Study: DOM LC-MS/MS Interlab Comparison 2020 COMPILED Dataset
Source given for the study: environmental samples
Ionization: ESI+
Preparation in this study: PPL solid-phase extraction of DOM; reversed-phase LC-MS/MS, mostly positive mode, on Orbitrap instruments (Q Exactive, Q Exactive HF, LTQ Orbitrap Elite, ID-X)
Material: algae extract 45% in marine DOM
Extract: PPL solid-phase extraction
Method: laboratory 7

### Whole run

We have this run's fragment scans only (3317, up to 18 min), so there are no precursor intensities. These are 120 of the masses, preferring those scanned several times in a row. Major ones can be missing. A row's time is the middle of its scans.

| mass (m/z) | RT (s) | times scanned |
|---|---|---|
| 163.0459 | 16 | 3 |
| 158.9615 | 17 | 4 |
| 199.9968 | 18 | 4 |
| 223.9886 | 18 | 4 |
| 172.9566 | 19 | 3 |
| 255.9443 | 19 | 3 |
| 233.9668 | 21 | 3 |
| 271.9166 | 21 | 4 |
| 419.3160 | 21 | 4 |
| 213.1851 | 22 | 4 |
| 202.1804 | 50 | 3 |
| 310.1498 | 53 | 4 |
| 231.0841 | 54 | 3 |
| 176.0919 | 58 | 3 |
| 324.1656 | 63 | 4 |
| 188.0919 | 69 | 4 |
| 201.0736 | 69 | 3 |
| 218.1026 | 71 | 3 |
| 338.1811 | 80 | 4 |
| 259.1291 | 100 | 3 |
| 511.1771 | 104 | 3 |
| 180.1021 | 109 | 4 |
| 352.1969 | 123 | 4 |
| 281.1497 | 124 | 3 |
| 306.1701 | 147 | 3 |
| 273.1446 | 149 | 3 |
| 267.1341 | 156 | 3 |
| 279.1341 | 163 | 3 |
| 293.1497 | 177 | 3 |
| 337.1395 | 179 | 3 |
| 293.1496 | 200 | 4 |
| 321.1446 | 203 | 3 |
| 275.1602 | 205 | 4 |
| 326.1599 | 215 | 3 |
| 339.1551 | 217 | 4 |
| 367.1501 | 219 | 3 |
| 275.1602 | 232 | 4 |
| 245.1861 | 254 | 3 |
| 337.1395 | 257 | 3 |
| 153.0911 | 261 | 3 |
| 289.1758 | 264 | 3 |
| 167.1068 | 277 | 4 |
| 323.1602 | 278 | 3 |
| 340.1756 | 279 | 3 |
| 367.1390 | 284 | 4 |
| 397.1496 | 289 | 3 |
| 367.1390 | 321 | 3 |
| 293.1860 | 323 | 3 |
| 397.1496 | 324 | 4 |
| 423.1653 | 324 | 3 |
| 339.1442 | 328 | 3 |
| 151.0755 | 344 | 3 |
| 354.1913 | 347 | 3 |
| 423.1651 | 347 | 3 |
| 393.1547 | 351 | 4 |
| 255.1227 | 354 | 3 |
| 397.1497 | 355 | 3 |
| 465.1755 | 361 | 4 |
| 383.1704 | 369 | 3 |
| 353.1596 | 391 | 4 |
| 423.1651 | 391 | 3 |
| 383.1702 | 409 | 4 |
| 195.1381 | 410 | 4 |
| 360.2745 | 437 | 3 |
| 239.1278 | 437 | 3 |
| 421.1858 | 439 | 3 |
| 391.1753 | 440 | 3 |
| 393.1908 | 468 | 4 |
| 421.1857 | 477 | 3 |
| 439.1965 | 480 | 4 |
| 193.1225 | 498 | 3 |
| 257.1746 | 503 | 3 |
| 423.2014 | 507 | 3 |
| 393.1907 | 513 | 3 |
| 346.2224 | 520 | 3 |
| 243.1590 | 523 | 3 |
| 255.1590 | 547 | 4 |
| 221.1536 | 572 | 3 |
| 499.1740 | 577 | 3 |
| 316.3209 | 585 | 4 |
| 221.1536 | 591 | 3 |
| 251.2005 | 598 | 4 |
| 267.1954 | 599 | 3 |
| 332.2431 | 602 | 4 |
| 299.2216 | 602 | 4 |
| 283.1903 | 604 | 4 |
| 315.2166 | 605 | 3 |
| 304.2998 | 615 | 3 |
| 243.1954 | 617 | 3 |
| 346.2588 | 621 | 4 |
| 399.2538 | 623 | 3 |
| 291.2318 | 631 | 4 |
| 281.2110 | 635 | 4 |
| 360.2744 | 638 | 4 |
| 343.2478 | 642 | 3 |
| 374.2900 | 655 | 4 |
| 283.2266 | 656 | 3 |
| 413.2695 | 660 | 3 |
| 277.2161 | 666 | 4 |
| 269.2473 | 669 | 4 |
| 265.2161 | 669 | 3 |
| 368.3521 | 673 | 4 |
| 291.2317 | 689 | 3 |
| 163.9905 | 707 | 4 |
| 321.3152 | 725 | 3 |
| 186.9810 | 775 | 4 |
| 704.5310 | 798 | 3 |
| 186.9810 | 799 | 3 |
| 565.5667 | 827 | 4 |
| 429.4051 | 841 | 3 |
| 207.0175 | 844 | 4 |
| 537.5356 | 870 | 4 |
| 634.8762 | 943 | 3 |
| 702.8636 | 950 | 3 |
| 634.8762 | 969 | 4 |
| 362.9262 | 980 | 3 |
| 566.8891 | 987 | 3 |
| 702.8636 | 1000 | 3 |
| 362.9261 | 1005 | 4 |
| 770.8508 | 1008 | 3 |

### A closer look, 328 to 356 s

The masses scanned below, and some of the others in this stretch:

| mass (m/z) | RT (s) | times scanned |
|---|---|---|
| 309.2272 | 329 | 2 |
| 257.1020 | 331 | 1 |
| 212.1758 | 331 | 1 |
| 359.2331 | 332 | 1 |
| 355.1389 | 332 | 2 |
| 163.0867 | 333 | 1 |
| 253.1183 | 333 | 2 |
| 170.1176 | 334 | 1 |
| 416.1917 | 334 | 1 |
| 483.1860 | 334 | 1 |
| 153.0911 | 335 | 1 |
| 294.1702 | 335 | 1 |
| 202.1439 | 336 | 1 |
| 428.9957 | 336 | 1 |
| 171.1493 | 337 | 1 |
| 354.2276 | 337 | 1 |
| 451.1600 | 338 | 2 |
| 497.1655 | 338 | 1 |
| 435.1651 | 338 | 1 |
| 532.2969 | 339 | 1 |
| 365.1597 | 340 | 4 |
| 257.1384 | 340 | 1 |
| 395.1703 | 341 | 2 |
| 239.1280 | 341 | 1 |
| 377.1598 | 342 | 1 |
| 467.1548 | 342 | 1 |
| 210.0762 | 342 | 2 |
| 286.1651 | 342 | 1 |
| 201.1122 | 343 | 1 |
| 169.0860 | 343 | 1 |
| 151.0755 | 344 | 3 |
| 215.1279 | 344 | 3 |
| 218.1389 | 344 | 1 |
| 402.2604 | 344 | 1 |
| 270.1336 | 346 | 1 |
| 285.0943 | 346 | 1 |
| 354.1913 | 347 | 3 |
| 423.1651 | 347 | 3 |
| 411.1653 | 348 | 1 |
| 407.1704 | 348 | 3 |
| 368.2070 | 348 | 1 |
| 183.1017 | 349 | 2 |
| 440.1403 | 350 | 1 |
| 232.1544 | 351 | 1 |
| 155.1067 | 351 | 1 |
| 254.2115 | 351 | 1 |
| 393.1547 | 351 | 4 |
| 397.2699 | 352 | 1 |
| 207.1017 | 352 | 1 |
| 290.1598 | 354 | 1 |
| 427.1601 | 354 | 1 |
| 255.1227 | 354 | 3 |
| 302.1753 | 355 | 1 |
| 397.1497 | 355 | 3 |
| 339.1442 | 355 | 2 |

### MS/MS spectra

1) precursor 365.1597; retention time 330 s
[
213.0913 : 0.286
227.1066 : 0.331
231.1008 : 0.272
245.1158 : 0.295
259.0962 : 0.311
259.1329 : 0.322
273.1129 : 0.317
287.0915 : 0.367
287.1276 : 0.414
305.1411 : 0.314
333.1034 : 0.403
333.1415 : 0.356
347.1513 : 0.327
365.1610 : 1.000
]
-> Likely formula C19H24O7 ([M+H]+, ion C19H25O7+). (p = 0.93).
Annotated peaks:
213.0913: C14H13O2+ loss of C5H12O5
227.1066: C15H15O2+ loss of C4H10O5
259.0962: C15H15O4+ loss of C4H10O3
259.1329: C16H19O3+ loss of C3H6O4
273.1129: C16H17O4+ loss of C3H8O3
287.0915: C16H15O5+
287.1276: C17H19O4+ loss of C2H6O3
365.1610: C19H25O7+ (precursor)

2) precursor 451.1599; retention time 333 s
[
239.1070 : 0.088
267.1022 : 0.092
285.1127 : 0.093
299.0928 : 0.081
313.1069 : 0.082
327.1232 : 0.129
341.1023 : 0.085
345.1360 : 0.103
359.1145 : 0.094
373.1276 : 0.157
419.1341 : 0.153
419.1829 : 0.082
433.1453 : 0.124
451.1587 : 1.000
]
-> Likely formula C22H26O10 ([M+H]+, ion C22H27O10+). (p = 0.84).
Annotated peaks:
239.1070: C16H15O2+
267.1022: C17H15O3+ loss of C5H12O7
285.1127: C17H17O4+ loss of C5H10O6
299.0928: C17H15O5+ loss of C5H12O5
327.1232: C19H19O5+ loss of C3H8O5
341.1023: C19H17O6+
359.1145: C19H19O7+ loss of C3H8O3
419.1341: C21H23O9+ loss of CH4O
451.1587: C22H27O10+ (precursor)

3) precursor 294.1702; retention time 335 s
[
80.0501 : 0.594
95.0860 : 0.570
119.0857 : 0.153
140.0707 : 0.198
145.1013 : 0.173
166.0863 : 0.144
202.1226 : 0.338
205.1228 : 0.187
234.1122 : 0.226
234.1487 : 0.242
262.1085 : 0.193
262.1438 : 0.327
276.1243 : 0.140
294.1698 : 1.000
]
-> Ion formula C16H24NO4+; adduct and structure open. (p = 0.99).
Annotated peaks:
80.0501: C5H6N+
95.0860: C7H11+ loss of C9H13NO4
119.0857: C9H11+ loss of C7H13NO4
140.0707: C7H10NO2+ loss of C9H14O2
145.1013: C11H13+ loss of C5H11NO4
166.0863: C9H12NO2+ loss of C7H12O2
202.1226: C13H16NO+ loss of C3H8O3
205.1228: C13H17O2+ loss of C3H7NO2
234.1122: C13H16NO3+ loss of C3H8O
234.1487: C14H20NO2+ loss of C2H4O2
262.1438: C15H20NO3+ loss of CH4O
294.1698: C16H24NO4+ (precursor)

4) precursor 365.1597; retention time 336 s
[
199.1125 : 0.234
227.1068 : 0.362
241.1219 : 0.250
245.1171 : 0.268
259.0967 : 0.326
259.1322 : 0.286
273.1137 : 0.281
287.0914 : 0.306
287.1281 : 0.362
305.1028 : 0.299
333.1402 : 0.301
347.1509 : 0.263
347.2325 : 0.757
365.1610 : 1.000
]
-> Likely formula C19H24O7 ([M+H]+, ion C19H25O7+). (p = 0.95).
Annotated peaks:
199.1125: C14H15O+ loss of C5H10O6
227.1068: C15H15O2+ loss of C4H10O5
245.1171: C15H17O3+ loss of C4H8O4
259.0967: C15H15O4+ loss of C4H10O3
273.1137: C16H17O4+ loss of C3H8O3
287.0914: C16H15O5+
287.1281: C17H19O4+ loss of C2H6O3
305.1028: C16H17O6+ loss of C3H8O
347.1509: C19H23O6+ loss of H2O
365.1610: C19H25O7+ (precursor)

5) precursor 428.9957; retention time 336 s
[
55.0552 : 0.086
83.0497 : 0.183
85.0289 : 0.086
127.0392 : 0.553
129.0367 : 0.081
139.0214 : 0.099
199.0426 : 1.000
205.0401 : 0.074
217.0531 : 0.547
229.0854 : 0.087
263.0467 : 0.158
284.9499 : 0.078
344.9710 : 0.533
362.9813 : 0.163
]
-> By mass alone: 127.0392 C6H7O3+, 85.0289 C4H5O2+, 83.0497 C5H7O+.

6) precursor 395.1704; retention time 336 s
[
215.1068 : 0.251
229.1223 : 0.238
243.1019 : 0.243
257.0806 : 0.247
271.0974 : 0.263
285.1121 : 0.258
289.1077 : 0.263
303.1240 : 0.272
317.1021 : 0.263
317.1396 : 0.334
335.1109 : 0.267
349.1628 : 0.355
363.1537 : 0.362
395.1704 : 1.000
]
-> Best ion formula, uncertain: C20H27O8+. (p = 0.58).
Chance of each structure for C20H26O8 [M+H]+:
CCOC(=O)C1C(=O)CC(C)(O)C(C(=O)OCC)C1c1ccc(O)c(OC)c1 15%
something else 85%
Annotated peaks:
215.1068: C14H15O2+ loss of C6H12O6
229.1223: C15H17O2+ loss of C5H10O6
243.1019: C15H15O3+ loss of C5H12O5
285.1121: C17H17O4+
289.1077: C16H17O5+ loss of C4H10O3
303.1240: C17H19O5+ loss of C3H8O3
317.1021: C17H17O6+
317.1396: C18H21O5+ loss of C2H6O3
395.1704: C20H27O8+ (precursor)

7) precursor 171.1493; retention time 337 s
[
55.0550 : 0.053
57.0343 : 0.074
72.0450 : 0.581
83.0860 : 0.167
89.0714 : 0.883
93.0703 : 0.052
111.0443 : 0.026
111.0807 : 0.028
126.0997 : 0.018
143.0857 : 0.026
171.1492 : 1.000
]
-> Tentatively 3-Cyclohexyl-1,1-dimethylurea, CN(C)C(=O)NC1CCCCC1 or a related isomer (C9H18N2O, [M+H]+). (p = 0.56).
Chance of each structure for C9H18N2O [M+H]+:
3-Cyclohexyl-1,1-dimethylurea, CN(C)C(=O)NC1CCCCC1 32%
something else 68%
Annotated peaks:
55.0550: C4H7+ loss of C5H12N2O
57.0343: C3H5O+ loss of C6H14N2
72.0450: C3H6NO+ loss of C6H13N
83.0860: C6H11+ loss of C3H8N2O
89.0714: C3H9N2O+ loss of C6H10
93.0703: C7H9+
171.1492: C9H19N2O+ (precursor)

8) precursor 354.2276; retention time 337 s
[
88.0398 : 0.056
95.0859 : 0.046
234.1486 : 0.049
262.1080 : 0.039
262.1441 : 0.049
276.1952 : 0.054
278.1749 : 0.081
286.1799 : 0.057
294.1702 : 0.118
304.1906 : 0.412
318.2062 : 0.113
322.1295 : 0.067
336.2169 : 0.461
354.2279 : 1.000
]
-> Ion formula C19H32NO5+; adduct and structure open. (p = 0.97).
Annotated peaks:
88.0398: C3H6NO2+
95.0859: C7H11+
234.1486: C14H20NO2+ loss of C5H12O3
278.1749: C16H24NO3+ loss of C3H8O2
294.1702: C16H24NO4+ loss of C3H8O
304.1906: C18H26NO3+
336.2169: C19H30NO4+ loss of H2O
354.2279: C19H32NO5+ (precursor)

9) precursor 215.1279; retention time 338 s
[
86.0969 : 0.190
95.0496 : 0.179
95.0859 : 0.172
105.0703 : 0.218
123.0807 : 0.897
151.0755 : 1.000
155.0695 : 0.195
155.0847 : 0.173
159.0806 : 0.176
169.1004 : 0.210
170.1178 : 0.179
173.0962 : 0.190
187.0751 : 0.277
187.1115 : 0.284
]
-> By mass alone: 170.1178 C9H16NO2+, 123.0807 C8H11O+, 95.0859 C7H11+, 95.0496 C6H7O+, 86.0969 C5H12N+. Commonly read as 86.0969 (leucine or isoleucine immonium), though other structures fit.

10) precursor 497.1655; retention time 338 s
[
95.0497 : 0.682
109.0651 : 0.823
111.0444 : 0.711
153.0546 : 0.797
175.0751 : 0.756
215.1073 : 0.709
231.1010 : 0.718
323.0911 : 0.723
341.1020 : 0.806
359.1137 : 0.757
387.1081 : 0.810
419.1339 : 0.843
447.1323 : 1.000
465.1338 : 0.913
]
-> Best ion formula, uncertain: C23H29O12+. (p = 0.80).
Annotated peaks:
95.0497: C6H7O+
109.0651: C7H9O+
111.0444: C6H7O2+
153.0546: C8H9O3+
175.0751: C11H11O2+
215.1073: C14H15O2+
359.1137: C19H19O7+ loss of C4H10O5
387.1081: C20H19O8+
419.1339: C21H23O9+ loss of C2H6O3

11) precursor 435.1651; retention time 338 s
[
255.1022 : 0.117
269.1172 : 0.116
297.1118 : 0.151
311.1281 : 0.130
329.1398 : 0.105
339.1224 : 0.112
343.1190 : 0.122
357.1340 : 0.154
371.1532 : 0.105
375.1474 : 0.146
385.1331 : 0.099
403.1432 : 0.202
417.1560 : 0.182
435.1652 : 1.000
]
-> Likely formula C22H26O9 ([M+H]+, ion C22H27O9+). (p = 0.80).
Annotated peaks:
255.1022: C16H15O3+ loss of C6H12O6
269.1172: C17H17O3+ loss of C5H10O6
311.1281: C19H19O4+ loss of C3H8O5
329.1398: C19H21O5+ loss of C3H6O4
343.1190: C19H19O6+ loss of C3H8O3
357.1340: C20H21O6+ loss of C2H6O3
417.1560: C22H25O8+ loss of H2O
435.1652: C22H27O9+ (precursor)

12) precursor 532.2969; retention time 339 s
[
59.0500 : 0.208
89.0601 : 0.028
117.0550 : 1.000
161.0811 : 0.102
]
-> [M+NH4]+ of C22H42O13, probably COC(=O)COCCOCCOCCOCCOCCOCCOCCOCCOCC(=O)OC. (p = 0.74). Class: Carboxylic acids and derivatives.
Chance of each structure for C22H42O13 [M+NH4]+:
COC(=O)COCCOCCOCCOCCOCCOCCOCCOCCOCC(=O)OC 74%
O=C(O)CCOCCOCCOCCOCCOCCOCCOCCOCCOCCC(=O)O 3%
something else 23%
Annotated peaks:
59.0500: C3H7O+
117.0550: C5H9O3+
161.0811: C7H13O4+

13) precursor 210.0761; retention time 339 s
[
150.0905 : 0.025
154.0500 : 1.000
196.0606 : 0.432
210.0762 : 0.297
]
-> Ion formula C10H12NO4+; adduct and structure open. (p = 1.00).
Annotated peaks:
154.0500: C7H8NO3+ loss of C3H4O
196.0606: C9H10NO4+ loss of CH2
210.0762: C10H12NO4+ (precursor)

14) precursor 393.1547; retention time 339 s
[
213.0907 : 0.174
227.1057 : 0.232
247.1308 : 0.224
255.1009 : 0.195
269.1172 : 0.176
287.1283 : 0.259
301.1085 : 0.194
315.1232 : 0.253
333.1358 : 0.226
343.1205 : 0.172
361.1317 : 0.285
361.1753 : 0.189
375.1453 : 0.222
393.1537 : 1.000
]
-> Ion formula C20H25O8+; adduct and structure open. (p = 1.00).
Annotated peaks:
213.0907: C14H13O2+ loss of C6H12O6
269.1172: C17H17O3+ loss of C3H8O5
287.1283: C17H19O4+ loss of C3H6O4
301.1085: C17H17O5+ loss of C3H8O3
315.1232: C18H19O5+ loss of C2H6O3
375.1453: C20H23O7+ loss of H2O
393.1537: C20H25O8+ (precursor)

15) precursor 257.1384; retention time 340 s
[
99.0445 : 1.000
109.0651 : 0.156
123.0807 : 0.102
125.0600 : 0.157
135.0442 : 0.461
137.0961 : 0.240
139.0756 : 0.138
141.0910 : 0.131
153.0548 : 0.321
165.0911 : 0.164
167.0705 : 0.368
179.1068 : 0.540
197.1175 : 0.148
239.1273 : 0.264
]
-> Likely formula C13H20O5 ([M+H]+, ion C13H21O5+). (p = 0.82).
Annotated peaks:
99.0445: C5H7O2+ loss of C8H14O3
109.0651: C7H9O+ loss of C6H12O4
123.0807: C8H11O+ loss of C5H10O4
125.0600: C7H9O2+ loss of C6H12O3
135.0442: C8H7O2+
137.0961: C9H13O+ loss of C4H8O4
139.0756: C8H11O2+ loss of C5H10O3
141.0910: C8H13O2+ loss of C5H8O3
153.0548: C8H9O3+ loss of C5H12O2
165.0911: C10H13O2+ loss of C3H8O3
167.0705: C9H11O3+ loss of C4H10O2
179.1068: C11H15O2+ loss of C2H6O3
197.1175: C11H17O3+ loss of C2H4O2

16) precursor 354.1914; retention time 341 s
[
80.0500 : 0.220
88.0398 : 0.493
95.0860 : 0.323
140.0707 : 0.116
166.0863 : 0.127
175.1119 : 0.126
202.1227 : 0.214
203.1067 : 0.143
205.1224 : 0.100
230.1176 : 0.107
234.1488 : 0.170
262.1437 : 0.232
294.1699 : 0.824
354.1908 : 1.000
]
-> Likely formula C18H27NO6 ([M+H]+, ion C18H28NO6+). (p = 0.97).
Chance of each structure for C18H27NO6 [M+H]+:
COC(=O)CC1C(C(C)=CC=CC(C)C(=O)OC)CNC1C(=O)OC (in silico) 14%
something else 86%
Annotated peaks:
80.0500: C5H6N+
88.0398: C3H6NO2+
95.0860: C7H11+
140.0707: C7H10NO2+
166.0863: C9H12NO2+ loss of C9H16O4
175.1119: C12H15O+ loss of C6H13NO5
202.1227: C13H16NO+ loss of C5H12O5
203.1067: C13H15O2+ loss of C5H13NO4
205.1224: C13H17O2+ loss of C5H11NO4
234.1488: C14H20NO2+ loss of C4H8O4
262.1437: C15H20NO3+ loss of C3H8O3
294.1699: C16H24NO4+ loss of C2H4O2
354.1908: C18H28NO6+ (precursor)

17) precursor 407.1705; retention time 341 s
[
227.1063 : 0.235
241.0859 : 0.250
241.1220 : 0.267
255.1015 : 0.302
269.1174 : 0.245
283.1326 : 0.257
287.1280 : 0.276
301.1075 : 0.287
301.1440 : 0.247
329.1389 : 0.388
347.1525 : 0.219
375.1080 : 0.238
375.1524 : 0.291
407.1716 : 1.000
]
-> Tentatively Ailantinol A, COC(=O)C(C)C1CC(=O)OC2CC3C(C)=CC(=O)C(O)C3(C)C3C(=O)OCC213 or a related isomer (C21H26O8, [M+H]+). (p = 0.50).
Chance of each structure for C21H26O8 [M+H]+:
Ailantinol A, COC(=O)C(C)C1CC(=O)OC2CC3C(C)=CC(=O)C(O)C3(C)C3C(=O)OCC213 13%
something else 87%
Annotated peaks:
241.0859: C15H13O3+ loss of C6H14O5
241.1220: C16H17O2+ loss of C5H10O6
255.1015: C16H15O3+ loss of C5H12O5
269.1174: C17H17O3+ loss of C4H10O5
287.1280: C17H19O4+ loss of C4H8O4
301.1075: C17H17O5+ loss of C4H10O3
301.1440: C18H21O4+ loss of C3H6O4
329.1389: C19H21O5+ loss of C2H6O3
407.1716: C21H27O8+ (precursor)

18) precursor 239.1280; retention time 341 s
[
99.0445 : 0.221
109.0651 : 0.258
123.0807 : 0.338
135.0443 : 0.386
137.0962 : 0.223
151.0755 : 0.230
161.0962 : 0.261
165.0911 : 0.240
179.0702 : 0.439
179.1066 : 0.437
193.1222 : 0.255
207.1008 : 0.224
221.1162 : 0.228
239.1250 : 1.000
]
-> Comes out with scan 15, and together they fit one molecule, C13H20O5, as [M+H]+ there and [M+H-H2O]+ here. Going by this scan only: Mass differences fit CH2O2 to 193.1222, C2H4O2 to 179.1066. By mass alone: 161.0962 C11H13O+, 137.0962 C9H13O+, 123.0807 C8H11O+, 109.0651 C7H9O+, 99.0445 C5H7O2+.

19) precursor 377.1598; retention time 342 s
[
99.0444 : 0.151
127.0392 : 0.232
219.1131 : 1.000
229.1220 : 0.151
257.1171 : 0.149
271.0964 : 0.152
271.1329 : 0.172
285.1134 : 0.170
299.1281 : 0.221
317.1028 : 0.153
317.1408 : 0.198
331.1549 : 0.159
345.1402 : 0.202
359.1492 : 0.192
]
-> Mass differences fit H2O to 359.1492, CH2O2 to 331.1549. By mass alone: 127.0392 C6H7O3+, 99.0444 C5H7O2+.

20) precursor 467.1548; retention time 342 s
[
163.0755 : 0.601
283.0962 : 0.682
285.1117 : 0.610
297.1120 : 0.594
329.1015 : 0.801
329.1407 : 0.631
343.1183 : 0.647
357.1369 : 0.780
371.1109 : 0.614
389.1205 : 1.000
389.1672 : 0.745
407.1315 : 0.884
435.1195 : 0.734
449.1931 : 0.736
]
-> Best ion formula, uncertain: C22H27O11+.

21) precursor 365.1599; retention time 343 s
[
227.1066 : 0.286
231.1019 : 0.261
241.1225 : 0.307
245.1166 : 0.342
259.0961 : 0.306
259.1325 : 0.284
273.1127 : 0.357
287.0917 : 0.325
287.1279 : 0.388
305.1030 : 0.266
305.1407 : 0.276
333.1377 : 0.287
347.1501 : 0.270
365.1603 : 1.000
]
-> Likely formula C19H24O7 ([M+H]+, ion C19H25O7+). (p = 0.84).
Annotated peaks:
227.1066: C15H15O2+ loss of C4H10O5
231.1019: C14H15O3+ loss of C5H10O4
241.1225: C16H17O2+ loss of C3H8O5
273.1127: C16H17O4+ loss of C3H8O3
287.0917: C16H15O5+
287.1279: C17H19O4+ loss of C2H6O3
305.1030: C16H17O6+ loss of C3H8O
347.1501: C19H23O6+ loss of H2O
365.1603: C19H25O7+ (precursor)

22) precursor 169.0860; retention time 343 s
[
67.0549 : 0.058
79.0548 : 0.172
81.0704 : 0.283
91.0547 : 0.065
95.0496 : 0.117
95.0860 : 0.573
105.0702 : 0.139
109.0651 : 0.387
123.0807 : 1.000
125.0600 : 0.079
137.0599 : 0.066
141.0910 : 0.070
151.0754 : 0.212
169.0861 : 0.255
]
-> Ion formula C9H13O3+; adduct and structure open. (p = 1.00).
Chance of each structure for C9H12O3 [M+H]+:
3-methyl-2-(3-oxobutyl)-2H-furan-5-one, CC(=O)CCC1OC(=O)C=C1C 9%
Epoxyoxophorone, CC1(C)CC(=O)C2OC2(C)C1=O 4%
2-(3-oxobutyl)cyclopentane-1,3-dione, CC(=O)CCC1C(=O)CCC1=O 3%
CC(=O)CCC1=C(C)COC1=O (in silico) 3%
something else 81%
Annotated peaks:
67.0549: C5H7+ loss of C4H6O3
79.0548: C6H7+ loss of C3H6O3
81.0704: C6H9+ loss of C3H4O3
91.0547: C7H7+ loss of C2H6O3
95.0496: C6H7O+ loss of C3H6O2
95.0860: C7H11+ loss of C2H2O3
105.0702: C8H9+ loss of CH2O2 + H2O
109.0651: C7H9O+ loss of C2H4O2
123.0807: C8H11O+ loss of CH2O2
125.0600: C7H9O2+ loss of C2H4O
137.0599: C8H9O2+ loss of CH4O
141.0910: C8H13O2+ loss of CO
151.0754: C9H11O2+ loss of H2O
169.0861: C9H13O3+ (precursor)

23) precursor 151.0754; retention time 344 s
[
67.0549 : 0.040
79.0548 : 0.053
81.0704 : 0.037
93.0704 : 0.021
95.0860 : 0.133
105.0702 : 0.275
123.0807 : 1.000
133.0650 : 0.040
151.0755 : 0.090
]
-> Ion formula C9H11O2+; adduct and structure open. (p = 1.00).
Annotated peaks:
67.0549: C5H7+ loss of C4H4O2
79.0548: C6H7+ loss of C3H4O2
95.0860: C7H11+ loss of C2O2
105.0702: C8H9+ loss of CH2O2
123.0807: C8H11O+ loss of CO
133.0650: C9H9O+ loss of H2O
151.0755: C9H11O2+ (precursor)

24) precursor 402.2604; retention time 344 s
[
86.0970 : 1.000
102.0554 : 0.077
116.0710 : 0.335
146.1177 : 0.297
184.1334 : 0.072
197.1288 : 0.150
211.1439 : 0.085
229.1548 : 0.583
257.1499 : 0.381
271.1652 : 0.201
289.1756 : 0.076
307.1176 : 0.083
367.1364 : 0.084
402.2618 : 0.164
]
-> Likely formula C19H35N3O6 ([M+H]+, ion C19H36N3O6+). (p = 0.94). Class: Polypeptides.
Annotated peaks:
86.0970: C5H12N+
102.0554: C4H8NO2+
116.0710: C5H10NO2+
146.1177: C7H16NO2+
184.1334: C10H18NO2+
197.1288: C10H17N2O2+
211.1439: C11H19N2O2+ loss of C8H17NO4
229.1548: C11H21N2O3+ loss of C8H15NO3
257.1499: C12H21N2O4+ loss of C7H15NO2
271.1652: C13H23N2O4+ loss of C6H13NO2
402.2618: C19H36N3O6+ (precursor)

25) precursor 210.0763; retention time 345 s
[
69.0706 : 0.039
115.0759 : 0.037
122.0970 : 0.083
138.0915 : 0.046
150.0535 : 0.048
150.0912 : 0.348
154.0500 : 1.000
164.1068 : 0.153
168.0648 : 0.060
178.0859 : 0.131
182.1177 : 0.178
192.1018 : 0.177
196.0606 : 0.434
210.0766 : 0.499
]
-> Best ion formula, uncertain: C10H12NO4+. (p = 0.67).
Annotated peaks:
122.0970: C8H12N+ loss of C2O4
138.0915: C8H12NO+ loss of C2O3
154.0500: C7H8NO3+ loss of C3H4O
196.0606: C9H10NO4+ loss of CH2
210.0766: C10H12NO4+ (precursor)

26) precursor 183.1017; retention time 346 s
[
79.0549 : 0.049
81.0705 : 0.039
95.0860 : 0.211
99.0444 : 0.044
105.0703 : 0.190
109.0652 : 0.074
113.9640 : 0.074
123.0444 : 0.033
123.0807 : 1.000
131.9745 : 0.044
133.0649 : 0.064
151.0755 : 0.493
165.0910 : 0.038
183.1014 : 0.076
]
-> Ion formula C10H15O3+; adduct and structure open. (p = 0.98).
Annotated peaks:
79.0549: C6H7+ loss of C4H8O3
95.0860: C7H11+ loss of C3H4O3
99.0444: C5H7O2+ loss of C5H8O
105.0703: C8H9+ loss of C2H6O3
109.0652: C7H9O+ loss of C3H6O2
123.0807: C8H11O+ loss of C2H4O2
133.0649: C9H9O+
151.0755: C9H11O2+ loss of CH4O
183.1014: C10H15O3+ (precursor)

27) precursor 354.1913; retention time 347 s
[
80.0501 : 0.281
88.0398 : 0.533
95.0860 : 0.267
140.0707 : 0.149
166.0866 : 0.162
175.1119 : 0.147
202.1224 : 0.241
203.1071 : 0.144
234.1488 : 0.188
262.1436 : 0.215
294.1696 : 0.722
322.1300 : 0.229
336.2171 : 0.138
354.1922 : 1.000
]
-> Likely formula C18H27NO6 ([M+H]+, ion C18H28NO6+). (p = 0.92).
Chance of each structure for C18H27NO6 [M+H]+:
COC(=O)CC1C(C(C)=CC=CC(C)C(=O)OC)CNC1C(=O)OC (in silico) 14%
something else 86%
Annotated peaks:
80.0501: C5H6N+
88.0398: C3H6NO2+
95.0860: C7H11+
140.0707: C7H10NO2+
166.0866: C9H12NO2+ loss of C9H16O4
175.1119: C12H15O+ loss of C6H13NO5
202.1224: C13H16NO+ loss of C5H12O5
203.1071: C13H15O2+ loss of C5H13NO4
234.1488: C14H20NO2+ loss of C4H8O4
262.1436: C15H20NO3+ loss of C3H8O3
354.1922: C18H28NO6+ (precursor)

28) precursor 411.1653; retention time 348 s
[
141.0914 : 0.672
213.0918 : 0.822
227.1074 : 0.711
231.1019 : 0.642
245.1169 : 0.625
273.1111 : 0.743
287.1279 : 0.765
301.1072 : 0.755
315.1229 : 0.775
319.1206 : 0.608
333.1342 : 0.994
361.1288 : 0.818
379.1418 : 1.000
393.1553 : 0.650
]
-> Likely formula C20H26O9 ([M+H]+, ion C20H27O9+). (p = 0.91).
Annotated peaks:
141.0914: C8H13O2+
213.0918: C14H13O2+ loss of C6H14O7
227.1074: C15H15O2+ loss of C5H12O7
231.1019: C14H15O3+ loss of C6H12O6
245.1169: C15H17O3+ loss of C5H10O6
287.1279: C17H19O4+ loss of C3H8O5
301.1072: C17H17O5+
315.1229: C18H19O5+
333.1342: C18H21O6+ loss of C2H6O3
361.1288: C19H21O7+
393.1553: C20H25O8+ loss of H2O

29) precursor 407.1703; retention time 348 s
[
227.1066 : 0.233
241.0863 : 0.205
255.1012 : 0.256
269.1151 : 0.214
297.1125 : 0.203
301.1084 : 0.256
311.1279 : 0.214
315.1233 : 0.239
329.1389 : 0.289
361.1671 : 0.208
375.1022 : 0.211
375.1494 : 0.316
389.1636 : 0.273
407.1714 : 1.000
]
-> Likely formula C21H26O8 ([M+H]+, ion C21H27O8+). (p = 0.84).
Annotated peaks:
227.1066: C15H15O2+ loss of C6H12O6
241.0863: C15H13O3+ loss of C6H14O5
297.1125: C18H17O4+
301.1084: C17H17O5+ loss of C4H10O3
311.1279: C19H19O4+
315.1233: C18H19O5+ loss of C3H8O3
329.1389: C19H21O5+ loss of C2H6O3
407.1714: C21H27O8+ (precursor)

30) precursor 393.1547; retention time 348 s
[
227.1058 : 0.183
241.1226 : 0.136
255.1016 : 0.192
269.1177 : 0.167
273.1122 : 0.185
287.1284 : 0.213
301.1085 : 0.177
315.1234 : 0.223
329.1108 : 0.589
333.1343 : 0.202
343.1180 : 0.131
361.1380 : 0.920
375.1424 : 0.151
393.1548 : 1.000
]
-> Likely formula C20H24O8 ([M+H]+, ion C20H25O8+). (p = 0.85).
Annotated peaks:
241.1226: C16H17O2+ loss of C4H8O6
255.1016: C16H15O3+ loss of C4H10O5
269.1177: C17H17O3+ loss of C3H8O5
273.1122: C16H17O4+ loss of C4H8O4
287.1284: C17H19O4+ loss of C3H6O4
301.1085: C17H17O5+ loss of C3H8O3
315.1234: C18H19O5+ loss of C2H6O3
333.1343: C18H21O6+ loss of C2H4O2
343.1180: C19H19O6+
393.1548: C20H25O8+ (precursor)

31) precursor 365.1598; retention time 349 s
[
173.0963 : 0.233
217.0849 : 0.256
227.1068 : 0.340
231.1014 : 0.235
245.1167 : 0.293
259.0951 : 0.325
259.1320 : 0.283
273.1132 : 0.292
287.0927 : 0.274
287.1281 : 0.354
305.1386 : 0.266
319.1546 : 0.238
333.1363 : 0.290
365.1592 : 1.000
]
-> Likely formula C19H24O7 ([M+H]+, ion C19H25O7+). (p = 0.85).
Annotated peaks:
173.0963: C12H13O+ loss of C7H12O6
227.1068: C15H15O2+ loss of C4H10O5
231.1014: C14H15O3+ loss of C5H10O4
273.1132: C16H17O4+ loss of C3H8O3
287.0927: C16H15O5+
287.1281: C17H19O4+ loss of C2H6O3
305.1386: C17H21O5+ loss of C2H4O2
319.1546: C18H23O5+ loss of CH2O2
365.1592: C19H25O7+ (precursor)

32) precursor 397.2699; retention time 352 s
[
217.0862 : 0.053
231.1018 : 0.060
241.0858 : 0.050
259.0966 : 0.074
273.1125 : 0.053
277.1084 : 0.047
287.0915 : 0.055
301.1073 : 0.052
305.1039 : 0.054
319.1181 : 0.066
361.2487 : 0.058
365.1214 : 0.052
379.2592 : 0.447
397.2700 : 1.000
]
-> Best ion formula, uncertain: C21H37N2O5+. A better scan would help confirm this.

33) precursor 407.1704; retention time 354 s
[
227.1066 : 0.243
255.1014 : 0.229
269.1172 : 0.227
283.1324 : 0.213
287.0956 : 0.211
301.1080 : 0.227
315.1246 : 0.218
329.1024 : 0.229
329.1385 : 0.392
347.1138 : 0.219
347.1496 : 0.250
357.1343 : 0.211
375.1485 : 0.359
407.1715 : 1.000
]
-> Likely formula C21H26O8 ([M+H]+, ion C21H27O8+). (p = 0.84).
Annotated peaks:
227.1066: C15H15O2+ loss of C6H12O6
255.1014: C16H15O3+ loss of C5H12O5
269.1172: C17H17O3+ loss of C4H10O5
301.1080: C17H17O5+ loss of C4H10O3
329.1024: C18H17O6+
329.1385: C19H21O5+ loss of C2H6O3
347.1138: C18H19O7+ loss of C3H8O
347.1496: C19H23O6+ loss of C2H4O2
357.1343: C20H21O6+
407.1715: C21H27O8+ (precursor)

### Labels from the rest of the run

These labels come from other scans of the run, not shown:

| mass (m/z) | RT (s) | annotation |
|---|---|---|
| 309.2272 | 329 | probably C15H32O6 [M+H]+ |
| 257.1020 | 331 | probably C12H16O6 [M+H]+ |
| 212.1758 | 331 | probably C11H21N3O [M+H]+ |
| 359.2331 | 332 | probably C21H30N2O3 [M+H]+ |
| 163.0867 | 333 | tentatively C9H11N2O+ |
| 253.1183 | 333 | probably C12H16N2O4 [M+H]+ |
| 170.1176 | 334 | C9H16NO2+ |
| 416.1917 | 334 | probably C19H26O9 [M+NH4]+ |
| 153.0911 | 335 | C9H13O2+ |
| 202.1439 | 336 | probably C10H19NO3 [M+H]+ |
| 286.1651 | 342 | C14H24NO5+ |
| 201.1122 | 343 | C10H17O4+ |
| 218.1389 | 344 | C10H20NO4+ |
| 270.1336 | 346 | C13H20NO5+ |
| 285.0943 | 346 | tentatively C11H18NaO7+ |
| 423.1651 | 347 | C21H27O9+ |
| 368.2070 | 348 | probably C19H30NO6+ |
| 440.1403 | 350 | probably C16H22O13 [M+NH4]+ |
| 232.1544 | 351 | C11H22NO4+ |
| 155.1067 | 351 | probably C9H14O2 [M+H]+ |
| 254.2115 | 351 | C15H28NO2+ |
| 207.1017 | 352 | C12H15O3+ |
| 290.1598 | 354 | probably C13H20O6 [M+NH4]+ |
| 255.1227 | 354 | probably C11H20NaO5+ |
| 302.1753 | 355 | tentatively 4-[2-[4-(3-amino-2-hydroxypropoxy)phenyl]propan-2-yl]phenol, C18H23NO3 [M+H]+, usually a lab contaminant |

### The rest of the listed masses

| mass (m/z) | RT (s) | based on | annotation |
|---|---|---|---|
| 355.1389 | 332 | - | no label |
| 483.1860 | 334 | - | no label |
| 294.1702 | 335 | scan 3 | C16H24NO4+ |
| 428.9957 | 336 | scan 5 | no label |
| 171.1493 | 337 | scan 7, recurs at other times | tentatively 3-Cyclohexyl-1,1-dimethylurea or an isomer, C9H18N2O [M+H]+ (perhaps background, or a peak's tail) |
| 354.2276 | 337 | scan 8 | C19H32NO5+ |
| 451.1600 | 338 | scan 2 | probably C22H26O10 [M+H]+ |
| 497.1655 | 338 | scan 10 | tentatively C23H29O12+ |
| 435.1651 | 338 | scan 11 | probably C22H26O9 [M+H]+ |
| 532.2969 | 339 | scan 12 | likely COC(=O)COCCOCCOCCOCCOCCOCCOCCOCCOCC(=O)OC, C22H42O13 [M+NH4]+, usually a lab contaminant |
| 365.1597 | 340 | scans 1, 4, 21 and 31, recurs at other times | probably C19H24O7 [M+H]+ (perhaps background, or a peak's tail) |
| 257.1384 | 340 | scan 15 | probably C13H20O5 [M+H]+ |
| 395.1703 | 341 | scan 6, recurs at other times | tentatively C20H27O8+ (perhaps background, or a peak's tail) |
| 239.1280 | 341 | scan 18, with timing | probably [M+H-H2O]+ of the molecule that gives 257.1384 (C13H20O5) |
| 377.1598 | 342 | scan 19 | no label |
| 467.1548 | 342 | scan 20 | tentatively C22H27O11+ |
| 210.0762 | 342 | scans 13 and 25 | C10H12NO4+ |
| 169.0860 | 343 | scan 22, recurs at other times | C9H13O3+ (perhaps background, or a peak's tail) |
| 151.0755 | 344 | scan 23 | C9H11O2+ |
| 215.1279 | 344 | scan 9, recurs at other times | no label (perhaps background, or a peak's tail) |
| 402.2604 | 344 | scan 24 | probably C19H35N3O6 [M+H]+ |
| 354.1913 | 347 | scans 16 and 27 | probably C18H27NO6 [M+H]+ |
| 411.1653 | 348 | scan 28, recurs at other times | probably C20H26O9 [M+H]+ (perhaps background, or a peak's tail) |
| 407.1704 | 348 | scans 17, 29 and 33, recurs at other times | tentatively Ailantinol A or an isomer, C21H26O8 [M+H]+ (perhaps background, or a peak's tail) |
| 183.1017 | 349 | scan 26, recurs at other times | C10H15O3+ (perhaps background, or a peak's tail) |
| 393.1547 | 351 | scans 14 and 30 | probably C20H24O8 [M+H]+ |
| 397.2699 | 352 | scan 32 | tentatively C21H37N2O5+ |
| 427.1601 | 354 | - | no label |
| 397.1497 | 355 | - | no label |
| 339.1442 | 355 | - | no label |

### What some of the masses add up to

- At 340 s, 2 masses probably come from one molecule, C13H20O5: 257.1384 [M+H]+ and 239.1280 [M+H-H2O]+.